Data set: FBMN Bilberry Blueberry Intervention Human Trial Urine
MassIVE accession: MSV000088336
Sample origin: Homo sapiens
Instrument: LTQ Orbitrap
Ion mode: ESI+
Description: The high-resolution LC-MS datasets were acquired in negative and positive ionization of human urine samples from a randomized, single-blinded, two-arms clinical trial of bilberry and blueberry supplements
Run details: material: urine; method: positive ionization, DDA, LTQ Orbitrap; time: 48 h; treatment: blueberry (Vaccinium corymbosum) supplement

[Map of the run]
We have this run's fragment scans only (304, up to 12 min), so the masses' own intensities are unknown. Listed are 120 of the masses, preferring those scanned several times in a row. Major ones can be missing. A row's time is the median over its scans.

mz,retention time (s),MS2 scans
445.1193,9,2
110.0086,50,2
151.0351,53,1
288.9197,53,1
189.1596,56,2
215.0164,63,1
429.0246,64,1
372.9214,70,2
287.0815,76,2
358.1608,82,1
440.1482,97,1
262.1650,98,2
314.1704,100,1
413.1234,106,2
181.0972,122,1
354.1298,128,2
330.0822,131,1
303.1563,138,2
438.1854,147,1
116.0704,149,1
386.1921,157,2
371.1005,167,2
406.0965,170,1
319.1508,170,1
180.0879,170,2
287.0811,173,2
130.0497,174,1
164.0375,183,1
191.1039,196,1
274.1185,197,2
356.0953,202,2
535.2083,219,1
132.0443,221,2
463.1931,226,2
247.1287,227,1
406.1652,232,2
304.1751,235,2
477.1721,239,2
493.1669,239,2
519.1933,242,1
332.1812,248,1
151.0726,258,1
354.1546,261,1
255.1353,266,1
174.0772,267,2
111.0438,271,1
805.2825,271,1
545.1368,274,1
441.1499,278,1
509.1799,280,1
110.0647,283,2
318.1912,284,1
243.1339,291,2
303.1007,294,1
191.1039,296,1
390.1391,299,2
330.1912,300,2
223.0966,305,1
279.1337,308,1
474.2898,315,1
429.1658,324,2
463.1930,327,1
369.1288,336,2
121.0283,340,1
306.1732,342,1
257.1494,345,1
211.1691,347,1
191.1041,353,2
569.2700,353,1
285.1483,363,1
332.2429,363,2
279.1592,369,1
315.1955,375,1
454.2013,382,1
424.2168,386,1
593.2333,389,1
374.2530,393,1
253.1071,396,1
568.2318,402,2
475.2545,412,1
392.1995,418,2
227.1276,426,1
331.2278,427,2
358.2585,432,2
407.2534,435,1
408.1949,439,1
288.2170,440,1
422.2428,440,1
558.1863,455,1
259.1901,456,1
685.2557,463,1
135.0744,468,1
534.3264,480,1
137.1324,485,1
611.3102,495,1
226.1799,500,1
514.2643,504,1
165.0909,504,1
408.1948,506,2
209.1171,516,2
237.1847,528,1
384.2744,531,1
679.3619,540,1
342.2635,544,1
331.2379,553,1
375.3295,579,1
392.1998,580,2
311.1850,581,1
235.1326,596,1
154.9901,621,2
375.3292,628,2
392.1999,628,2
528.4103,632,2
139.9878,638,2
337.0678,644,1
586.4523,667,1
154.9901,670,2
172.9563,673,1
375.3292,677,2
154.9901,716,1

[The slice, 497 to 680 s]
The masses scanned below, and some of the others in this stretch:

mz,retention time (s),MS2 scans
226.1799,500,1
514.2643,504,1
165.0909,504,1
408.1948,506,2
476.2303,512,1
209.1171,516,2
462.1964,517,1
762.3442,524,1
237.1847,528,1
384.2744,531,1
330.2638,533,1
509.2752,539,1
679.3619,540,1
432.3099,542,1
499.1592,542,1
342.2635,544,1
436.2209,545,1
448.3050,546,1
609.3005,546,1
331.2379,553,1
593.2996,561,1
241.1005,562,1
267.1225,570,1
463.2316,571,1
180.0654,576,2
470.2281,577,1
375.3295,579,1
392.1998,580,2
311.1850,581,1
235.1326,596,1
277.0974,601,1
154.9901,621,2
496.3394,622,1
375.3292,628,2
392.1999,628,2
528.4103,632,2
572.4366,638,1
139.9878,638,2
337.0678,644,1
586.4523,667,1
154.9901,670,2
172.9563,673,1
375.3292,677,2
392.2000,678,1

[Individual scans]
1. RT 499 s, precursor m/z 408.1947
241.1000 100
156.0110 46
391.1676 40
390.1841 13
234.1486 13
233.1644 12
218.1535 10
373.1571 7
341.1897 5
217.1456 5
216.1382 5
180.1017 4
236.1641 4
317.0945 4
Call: Ion C20H30N3O4S+, likely [M+H]+ of C20H29N3O4S; structure open.
Assigned peaks: m/z 156.0110 C6H6NO2S+; m/z 180.1017 C10H14NO2+; m/z 216.1382 C14H18NO+ (C6H12N2O3S lost); m/z 218.1535 C14H20NO+ (C6H10N2O3S lost); m/z 233.1644 C14H21N2O+ (C6H9NO3S lost); m/z 234.1486 C14H20NO2+ (C6H10N2O2S lost); m/z 236.1641 C14H22NO2+ (C6H8N2O2S lost); m/z 341.1897 C17H29N2O3S+ (C3HNO lost); m/z 373.1571 C20H25N2O3S+ (H2O + NH3 lost); m/z 390.1841 C20H28N3O3S+ (H2O lost); m/z 391.1676 C20H27N2O4S+ (NH3 lost)

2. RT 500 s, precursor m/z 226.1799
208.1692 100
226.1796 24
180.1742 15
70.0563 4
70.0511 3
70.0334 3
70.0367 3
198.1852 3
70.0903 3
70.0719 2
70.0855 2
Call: Ion formula C13H24NO2+; adduct and structure open.
Assigned peaks: m/z 180.1742 C12H22N+ (CH2O2 lost); m/z 208.1692 C13H22NO+ (H2O lost); m/z 226.1796 C13H24NO2+ (precursor)

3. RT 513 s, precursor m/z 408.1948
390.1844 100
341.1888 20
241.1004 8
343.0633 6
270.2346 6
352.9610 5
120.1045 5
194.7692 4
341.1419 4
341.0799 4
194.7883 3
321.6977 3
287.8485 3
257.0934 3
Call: Precursor loses H2O to 390.1844. Ranked ion formulas (unconfirmed): C28H26NO2+ 0.70; C20H30N3O4S+ 0.26. The first would be C28H25NO2 as [M+H]+. If C28H26NO2+: fragments: 390.1844 C28H24NO+, 341.1888 C25H25O+, 241.1004 C19H13+. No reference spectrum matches.

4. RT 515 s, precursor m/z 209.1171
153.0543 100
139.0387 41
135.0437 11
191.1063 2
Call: Ion formula C12H17O3+; adduct and structure open.
Assigned peaks: m/z 135.0437 C8H7O2+ (C4H10O lost); m/z 139.0387 C7H7O3+ (C5H10 lost); m/z 153.0543 C8H9O3+ (C4H8 lost)

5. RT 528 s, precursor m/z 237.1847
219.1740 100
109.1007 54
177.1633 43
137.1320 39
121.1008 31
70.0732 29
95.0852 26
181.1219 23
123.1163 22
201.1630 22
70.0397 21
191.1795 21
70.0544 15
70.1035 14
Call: Ion formula C15H25O2+; adduct and structure open.
Assigned peaks: m/z 95.0852 C7H11+ (C8H14O2 lost); m/z 109.1007 C8H13+ (C7H12O2 lost); m/z 121.1008 C9H13+ (C6H12O2 lost); m/z 123.1163 C9H15+ (C6H10O2 lost); m/z 137.1320 C10H17+ (C5H8O2 lost); m/z 177.1633 C13H21+ (C2H4O2 lost); m/z 181.1219 C11H17O2+ (C4H8 lost); m/z 191.1795 C14H23+ (CH2O2 lost); m/z 201.1630 C15H21+ (2 H2O lost); m/z 219.1740 C15H23O+ (H2O lost)

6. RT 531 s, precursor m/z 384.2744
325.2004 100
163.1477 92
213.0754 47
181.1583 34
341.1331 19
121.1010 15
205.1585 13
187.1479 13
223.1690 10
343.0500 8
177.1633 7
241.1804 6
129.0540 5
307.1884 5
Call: Ion formula C21H38NO5+; adduct and structure open.
Assigned peaks: m/z 121.1010 C9H13+; m/z 129.0540 C6H9O3+; m/z 163.1477 C12H19+; m/z 177.1633 C13H21+; m/z 181.1583 C12H21O+; m/z 187.1479 C14H19+; m/z 205.1585 C14H21O+ (C7H17NO4 lost); m/z 213.0754 C10H13O5+ (C11H25N lost); m/z 223.1690 C14H23O2+ (C7H15NO3 lost); m/z 325.2004 C18H29O5+ (C3H9N lost)

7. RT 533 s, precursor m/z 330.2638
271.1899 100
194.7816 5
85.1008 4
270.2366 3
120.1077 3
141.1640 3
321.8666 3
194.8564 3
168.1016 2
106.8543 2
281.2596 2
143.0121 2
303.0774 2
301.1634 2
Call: Ion formula C18H36NO4+; adduct and structure open.
Assigned peaks: m/z 85.1008 C6H13+; m/z 271.1899 C15H27O4+ (C3H9N lost)

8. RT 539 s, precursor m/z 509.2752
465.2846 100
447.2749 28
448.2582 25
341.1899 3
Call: Ion C28H37N4O5+, likely [M+H]+ of C28H36N4O5; structure open.
Assigned peaks: m/z 447.2749 C27H35N4O2+ (CH2O3 lost); m/z 448.2582 C27H34N3O3+ (CH3NO2 lost); m/z 465.2846 C27H37N4O3+ (CO2 lost)

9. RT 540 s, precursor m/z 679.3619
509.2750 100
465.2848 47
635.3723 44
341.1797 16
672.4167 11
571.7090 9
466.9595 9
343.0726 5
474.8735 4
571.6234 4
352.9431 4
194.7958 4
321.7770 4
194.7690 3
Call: Ion formula probably C36H51N6O5S+.
Assigned peaks: m/z 509.2750 C28H37N4O5+ (C8H14N2S lost); m/z 635.3723 C35H51N6O3S+ (CO2 lost)

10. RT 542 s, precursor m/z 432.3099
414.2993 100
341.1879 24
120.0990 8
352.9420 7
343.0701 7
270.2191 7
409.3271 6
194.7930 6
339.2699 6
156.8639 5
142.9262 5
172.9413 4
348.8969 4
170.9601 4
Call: Ion formula C26H42NO4+; adduct and structure open.
Assigned peaks: m/z 414.2993 C26H40NO3+ (H2O lost)

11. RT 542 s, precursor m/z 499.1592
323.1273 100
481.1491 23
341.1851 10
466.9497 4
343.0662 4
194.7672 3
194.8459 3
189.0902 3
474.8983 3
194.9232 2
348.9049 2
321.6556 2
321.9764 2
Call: Ion formula probably C26H27O10+.
Assigned peaks: m/z 323.1273 C20H19O4+ (C6H8O6 lost); m/z 481.1491 C26H25O9+ (H2O lost)

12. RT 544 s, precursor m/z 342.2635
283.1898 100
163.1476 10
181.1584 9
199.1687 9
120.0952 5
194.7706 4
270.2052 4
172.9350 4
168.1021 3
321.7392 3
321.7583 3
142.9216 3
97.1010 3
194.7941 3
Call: Ion formula C19H36NO4+; adduct and structure open. Likely class: Fatty Acyls.
Assigned peaks: m/z 163.1476 C12H19+ (C7H17NO4 lost); m/z 181.1584 C12H21O+ (C7H15NO3 lost); m/z 199.1687 C12H23O2+ (C7H13NO2 lost); m/z 270.2052 C15H28NO3+ (C4H8O lost); m/z 283.1898 C16H27O4+ (C3H9N lost)

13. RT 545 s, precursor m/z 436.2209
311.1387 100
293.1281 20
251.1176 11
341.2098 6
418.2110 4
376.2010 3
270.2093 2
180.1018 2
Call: Ion formula probably C25H30N3O4+.
Assigned peaks: m/z 251.1176 C16H15N2O+ (C9H15NO3 lost); m/z 293.1281 C18H17N2O2+ (C7H13NO2 lost); m/z 311.1387 C18H19N2O3+ (C7H11NO lost); m/z 341.2098 C22H29O3+ (C3HN3O lost); m/z 418.2110 C25H28N3O3+ (H2O lost)

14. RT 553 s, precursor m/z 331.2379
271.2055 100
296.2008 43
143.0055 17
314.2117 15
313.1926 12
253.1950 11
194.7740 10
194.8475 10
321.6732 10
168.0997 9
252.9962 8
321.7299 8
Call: Precursor loses NH3 to 314.2117, H2O + NH3 to 296.2008. Ranked ion formulas (unconfirmed): C20H31N2O2+ 0.95. The first would be C20H30N2O2 as [M+H]+. If C20H31N2O2+: peaks explained: 314.2117 C20H28NO2+, 296.2008 C20H26NO+, 271.2055 C19H27O+, 253.1950 C19H25+. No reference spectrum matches.

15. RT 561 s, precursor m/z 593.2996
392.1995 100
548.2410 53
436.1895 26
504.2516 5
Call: Precursor loses C2H7N to 548.2410. Ranked ion formulas (unconfirmed): C29H45N4O7S+ 0.27. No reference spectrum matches.

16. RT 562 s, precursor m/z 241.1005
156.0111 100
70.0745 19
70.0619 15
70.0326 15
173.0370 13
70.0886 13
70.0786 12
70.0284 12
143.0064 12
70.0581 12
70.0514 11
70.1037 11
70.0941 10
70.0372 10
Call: Ion formula C19H13+; adduct and structure open. Possibly formed in the source. Some main peaks are unassigned, so the spectrum may be mixed.

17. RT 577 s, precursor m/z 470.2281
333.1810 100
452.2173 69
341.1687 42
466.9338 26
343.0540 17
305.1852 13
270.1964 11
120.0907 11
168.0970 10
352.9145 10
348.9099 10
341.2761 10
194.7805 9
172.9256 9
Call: Ion formula probably C25H32N3O6+.
Assigned peaks: m/z 168.0970 C4H14N3O4+; m/z 270.1964 C17H24N3+; m/z 305.1852 C17H25N2O3+ (C8H7NO3 lost); m/z 333.1810 C18H25N2O4+ (C7H7NO2 lost); m/z 341.1687 C16H25N2O6+ (C9H7N lost); m/z 452.2173 C25H30N3O5+ (H2O lost)
Chance of each structure for C25H31N3O6 [M+H]+: 18% COc1cc2c(cc1OC)CN(C(=O)NC(CC(C)C)C(=O)Nc1ccc3c(c1)OCO3)CC2; 11% CCC(C)C(NC(=O)N1CCc2cc(OC)c(OC)cc2C1)C(=O)Nc1ccc2c(c1)OCO2; 71% something else

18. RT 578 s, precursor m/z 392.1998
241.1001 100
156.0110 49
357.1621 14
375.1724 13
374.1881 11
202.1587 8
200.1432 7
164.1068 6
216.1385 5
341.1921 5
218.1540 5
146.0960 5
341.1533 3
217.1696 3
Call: [M+H]+ of C20H29N3O3S; a weak lead is CC(C)CN(CC(O)C(N)Cc1ccccc1)S(=O)(=O)c1ccc(N)cc1 or something close to it. Likely class: Benzene and substituted derivatives.
Assigned peaks: m/z 146.0960 C10H12N+; m/z 156.0110 C6H6NO2S+; m/z 164.1068 C10H14NO+; m/z 200.1432 C14H18N+ (C6H12N2O3S lost); m/z 202.1587 C14H20N+ (C6H10N2O3S lost); m/z 216.1385 C14H18NO+ (C6H12N2O2S lost); m/z 218.1540 C14H20NO+ (C6H10N2O2S lost); m/z 241.1001 C11H17N2O2S+ (C9H13NO lost); m/z 357.1621 C20H25N2O2S+ (H2O + NH3 lost); m/z 374.1881 C20H28N3O2S+ (H2O lost); m/z 375.1724 C20H27N2O3S+ (NH3 lost)
Chance of each structure for C20H29N3O3S [M+H]+: 41% CC(C)CN(CC(O)C(N)Cc1ccccc1)S(=O)(=O)c1ccc(N)cc1; 59% something else

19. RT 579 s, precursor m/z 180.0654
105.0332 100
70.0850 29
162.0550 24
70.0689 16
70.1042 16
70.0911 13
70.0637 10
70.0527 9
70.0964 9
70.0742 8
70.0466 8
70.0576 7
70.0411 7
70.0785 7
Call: [M+H]+ of C9H9NO3; a weak lead is Hippuric acid, O=C(O)CNC(=O)c1ccccc1 or something close to it.
Assigned peaks: m/z 105.0332 C7H5O+ (C2H5NO2 lost); m/z 162.0550 C9H8NO2+ (H2O lost)
Chance of each structure for C9H9NO3 [M+H]+: 35% Hippuric acid, O=C(O)CNC(=O)c1ccccc1; 65% something else

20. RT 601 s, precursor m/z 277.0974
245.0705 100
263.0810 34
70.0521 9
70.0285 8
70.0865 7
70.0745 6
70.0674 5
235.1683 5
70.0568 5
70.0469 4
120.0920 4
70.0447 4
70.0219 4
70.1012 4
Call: Ion formula probably C17H13N2O2+.
Assigned peaks: m/z 70.0285 C3H4NO+; m/z 245.0705 C16H9N2O+ (CH4O lost); m/z 263.0810 C16H11N2O2+ (CH2 lost)
Chance of each structure for C17H12N2O2 [M+H]+: 38% 2-[methoxy-(4-phenoxyphenyl)methylidene]propanedinitrile, COC(=C(C#N)C#N)c1ccc(Oc2ccccc2)cc1; 62% something else

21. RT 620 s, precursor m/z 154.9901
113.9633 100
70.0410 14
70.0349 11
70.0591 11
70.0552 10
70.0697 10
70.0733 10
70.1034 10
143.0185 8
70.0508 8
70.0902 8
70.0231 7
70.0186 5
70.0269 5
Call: Reads as inorganic or metal-containing ion. A better scan would help confirm this.

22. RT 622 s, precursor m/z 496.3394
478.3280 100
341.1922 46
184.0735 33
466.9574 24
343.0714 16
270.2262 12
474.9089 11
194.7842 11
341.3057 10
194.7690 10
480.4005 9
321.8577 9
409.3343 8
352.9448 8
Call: Ion formula C24H51NO7P+; adduct and structure open. Likely class: Glycerophospholipids.
Assigned peaks: m/z 184.0735 C5H15NO4P+; m/z 478.3280 C24H49NO6P+ (H2O lost)

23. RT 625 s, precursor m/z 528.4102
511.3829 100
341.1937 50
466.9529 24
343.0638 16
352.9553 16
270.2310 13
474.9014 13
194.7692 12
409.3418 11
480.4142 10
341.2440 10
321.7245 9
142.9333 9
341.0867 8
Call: Precursor loses NH3 to 511.3829. No confident formula. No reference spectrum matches.

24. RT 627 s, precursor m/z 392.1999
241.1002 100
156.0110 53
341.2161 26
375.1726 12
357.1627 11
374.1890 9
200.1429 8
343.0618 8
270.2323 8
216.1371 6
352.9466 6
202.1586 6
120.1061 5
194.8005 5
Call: [M+H]+ of C20H29N3O3S; a weak lead is CC(C)CN(CC(O)C(N)Cc1ccccc1)S(=O)(=O)c1ccc(N)cc1 or something close to it. Likely class: Benzene and substituted derivatives.
Assigned peaks: m/z 156.0110 C6H6NO2S+; m/z 200.1429 C14H18N+ (C6H12N2O3S lost); m/z 202.1586 C14H20N+ (C6H10N2O3S lost); m/z 216.1371 C14H18NO+ (C6H12N2O2S lost); m/z 241.1002 C11H17N2O2S+ (C9H13NO lost); m/z 357.1627 C20H25N2O2S+ (H2O + NH3 lost); m/z 374.1890 C20H28N3O2S+ (H2O lost); m/z 375.1726 C20H27N2O3S+ (NH3 lost)
Chance of each structure for C20H29N3O3S [M+H]+: 40% CC(C)CN(CC(O)C(N)Cc1ccccc1)S(=O)(=O)c1ccc(N)cc1; 60% something else

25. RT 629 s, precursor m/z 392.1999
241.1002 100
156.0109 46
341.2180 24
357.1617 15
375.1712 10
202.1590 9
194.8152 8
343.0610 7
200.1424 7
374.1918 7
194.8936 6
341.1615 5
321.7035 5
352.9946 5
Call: [M+H]+ of C20H29N3O3S; a weak lead is CC(C)CN(CC(O)C(N)Cc1ccccc1)S(=O)(=O)c1ccc(N)cc1 or something close to it. Likely class: Benzene and substituted derivatives.
Assigned peaks: m/z 156.0109 C6H6NO2S+; m/z 200.1424 C14H18N+ (C6H12N2O3S lost); m/z 202.1590 C14H20N+ (C6H10N2O3S lost); m/z 241.1002 C11H17N2O2S+ (C9H13NO lost); m/z 357.1617 C20H25N2O2S+ (H2O + NH3 lost)
Chance of each structure for C20H29N3O3S [M+H]+: 40% CC(C)CN(CC(O)C(N)Cc1ccccc1)S(=O)(=O)c1ccc(N)cc1; 60% something else

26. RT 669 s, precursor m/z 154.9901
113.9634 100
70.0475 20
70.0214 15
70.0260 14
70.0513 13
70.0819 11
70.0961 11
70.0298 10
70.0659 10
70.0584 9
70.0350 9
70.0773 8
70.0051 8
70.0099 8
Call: Reads as inorganic or metal-containing ion. A better scan would help confirm this.

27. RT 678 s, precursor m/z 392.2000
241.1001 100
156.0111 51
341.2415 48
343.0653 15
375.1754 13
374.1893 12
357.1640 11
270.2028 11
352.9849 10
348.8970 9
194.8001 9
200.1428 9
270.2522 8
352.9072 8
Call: Ion formula probably C20H30N3O3S+.
Assigned peaks: m/z 156.0111 C6H6NO2S+; m/z 200.1428 C14H18N+ (C6H12N2O3S lost); m/z 241.1001 C11H17N2O2S+ (C9H13NO lost); m/z 374.1893 C20H28N3O2S+ (H2O lost)
Chance of each structure for C20H29N3O3S [M+H]+: 37% CC(C)CN(CC(O)C(N)Cc1ccccc1)S(=O)(=O)c1ccc(N)cc1; 4% CC(C)CN(CCC(N)Cc1ccc(O)cc1)S(=O)(=O)c1ccc(N)cc1 (in silico); 59% something else

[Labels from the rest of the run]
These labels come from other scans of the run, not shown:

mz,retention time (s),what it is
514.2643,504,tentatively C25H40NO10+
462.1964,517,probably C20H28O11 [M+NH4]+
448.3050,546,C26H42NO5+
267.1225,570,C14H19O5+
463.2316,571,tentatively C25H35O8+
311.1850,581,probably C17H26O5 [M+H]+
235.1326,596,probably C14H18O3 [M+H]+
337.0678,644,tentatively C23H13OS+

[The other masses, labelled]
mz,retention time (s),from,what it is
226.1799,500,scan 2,C13H24NO2+
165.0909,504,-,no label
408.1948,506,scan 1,probably C20H29N3O4S [M+H]+
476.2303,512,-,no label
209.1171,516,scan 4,C12H17O3+
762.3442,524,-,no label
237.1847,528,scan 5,C15H25O2+
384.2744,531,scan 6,C21H38NO5+
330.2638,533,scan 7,C18H36NO4+
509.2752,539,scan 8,probably C28H36N4O5 [M+H]+
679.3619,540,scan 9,tentatively C36H51N6O5S+
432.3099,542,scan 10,C26H42NO4+
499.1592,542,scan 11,tentatively C26H27O10+
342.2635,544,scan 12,C19H36NO4+
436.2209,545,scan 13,tentatively C25H30N3O4+
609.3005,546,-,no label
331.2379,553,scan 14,no label
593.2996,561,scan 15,no label
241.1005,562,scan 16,probably C19H13+ (the spectrum may be mixed)
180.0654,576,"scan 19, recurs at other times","tentatively Hippuric acid or an isomer, C9H9NO3 [M+H]+ (perhaps background, or a peak's tail)"
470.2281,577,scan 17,tentatively C25H32N3O6+
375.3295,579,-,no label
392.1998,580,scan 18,"tentatively CC(C)CN(CC(O)C(N)Cc1ccccc1)S(=O)(=O)c1ccc(N)cc1 or an isomer, C20H29N3O3S [M+H]+"
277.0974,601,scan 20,tentatively C17H13N2O2+
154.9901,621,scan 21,probably an inorganic or metal-containing ion
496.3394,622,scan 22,C24H51NO7P+
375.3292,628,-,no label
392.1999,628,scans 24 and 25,"tentatively CC(C)CN(CC(O)C(N)Cc1ccccc1)S(=O)(=O)c1ccc(N)cc1 or an isomer, C20H29N3O3S [M+H]+"
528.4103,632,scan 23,no label
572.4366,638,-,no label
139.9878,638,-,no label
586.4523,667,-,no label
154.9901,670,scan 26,probably an inorganic or metal-containing ion
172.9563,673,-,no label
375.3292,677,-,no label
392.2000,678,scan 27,tentatively C20H30N3O3S+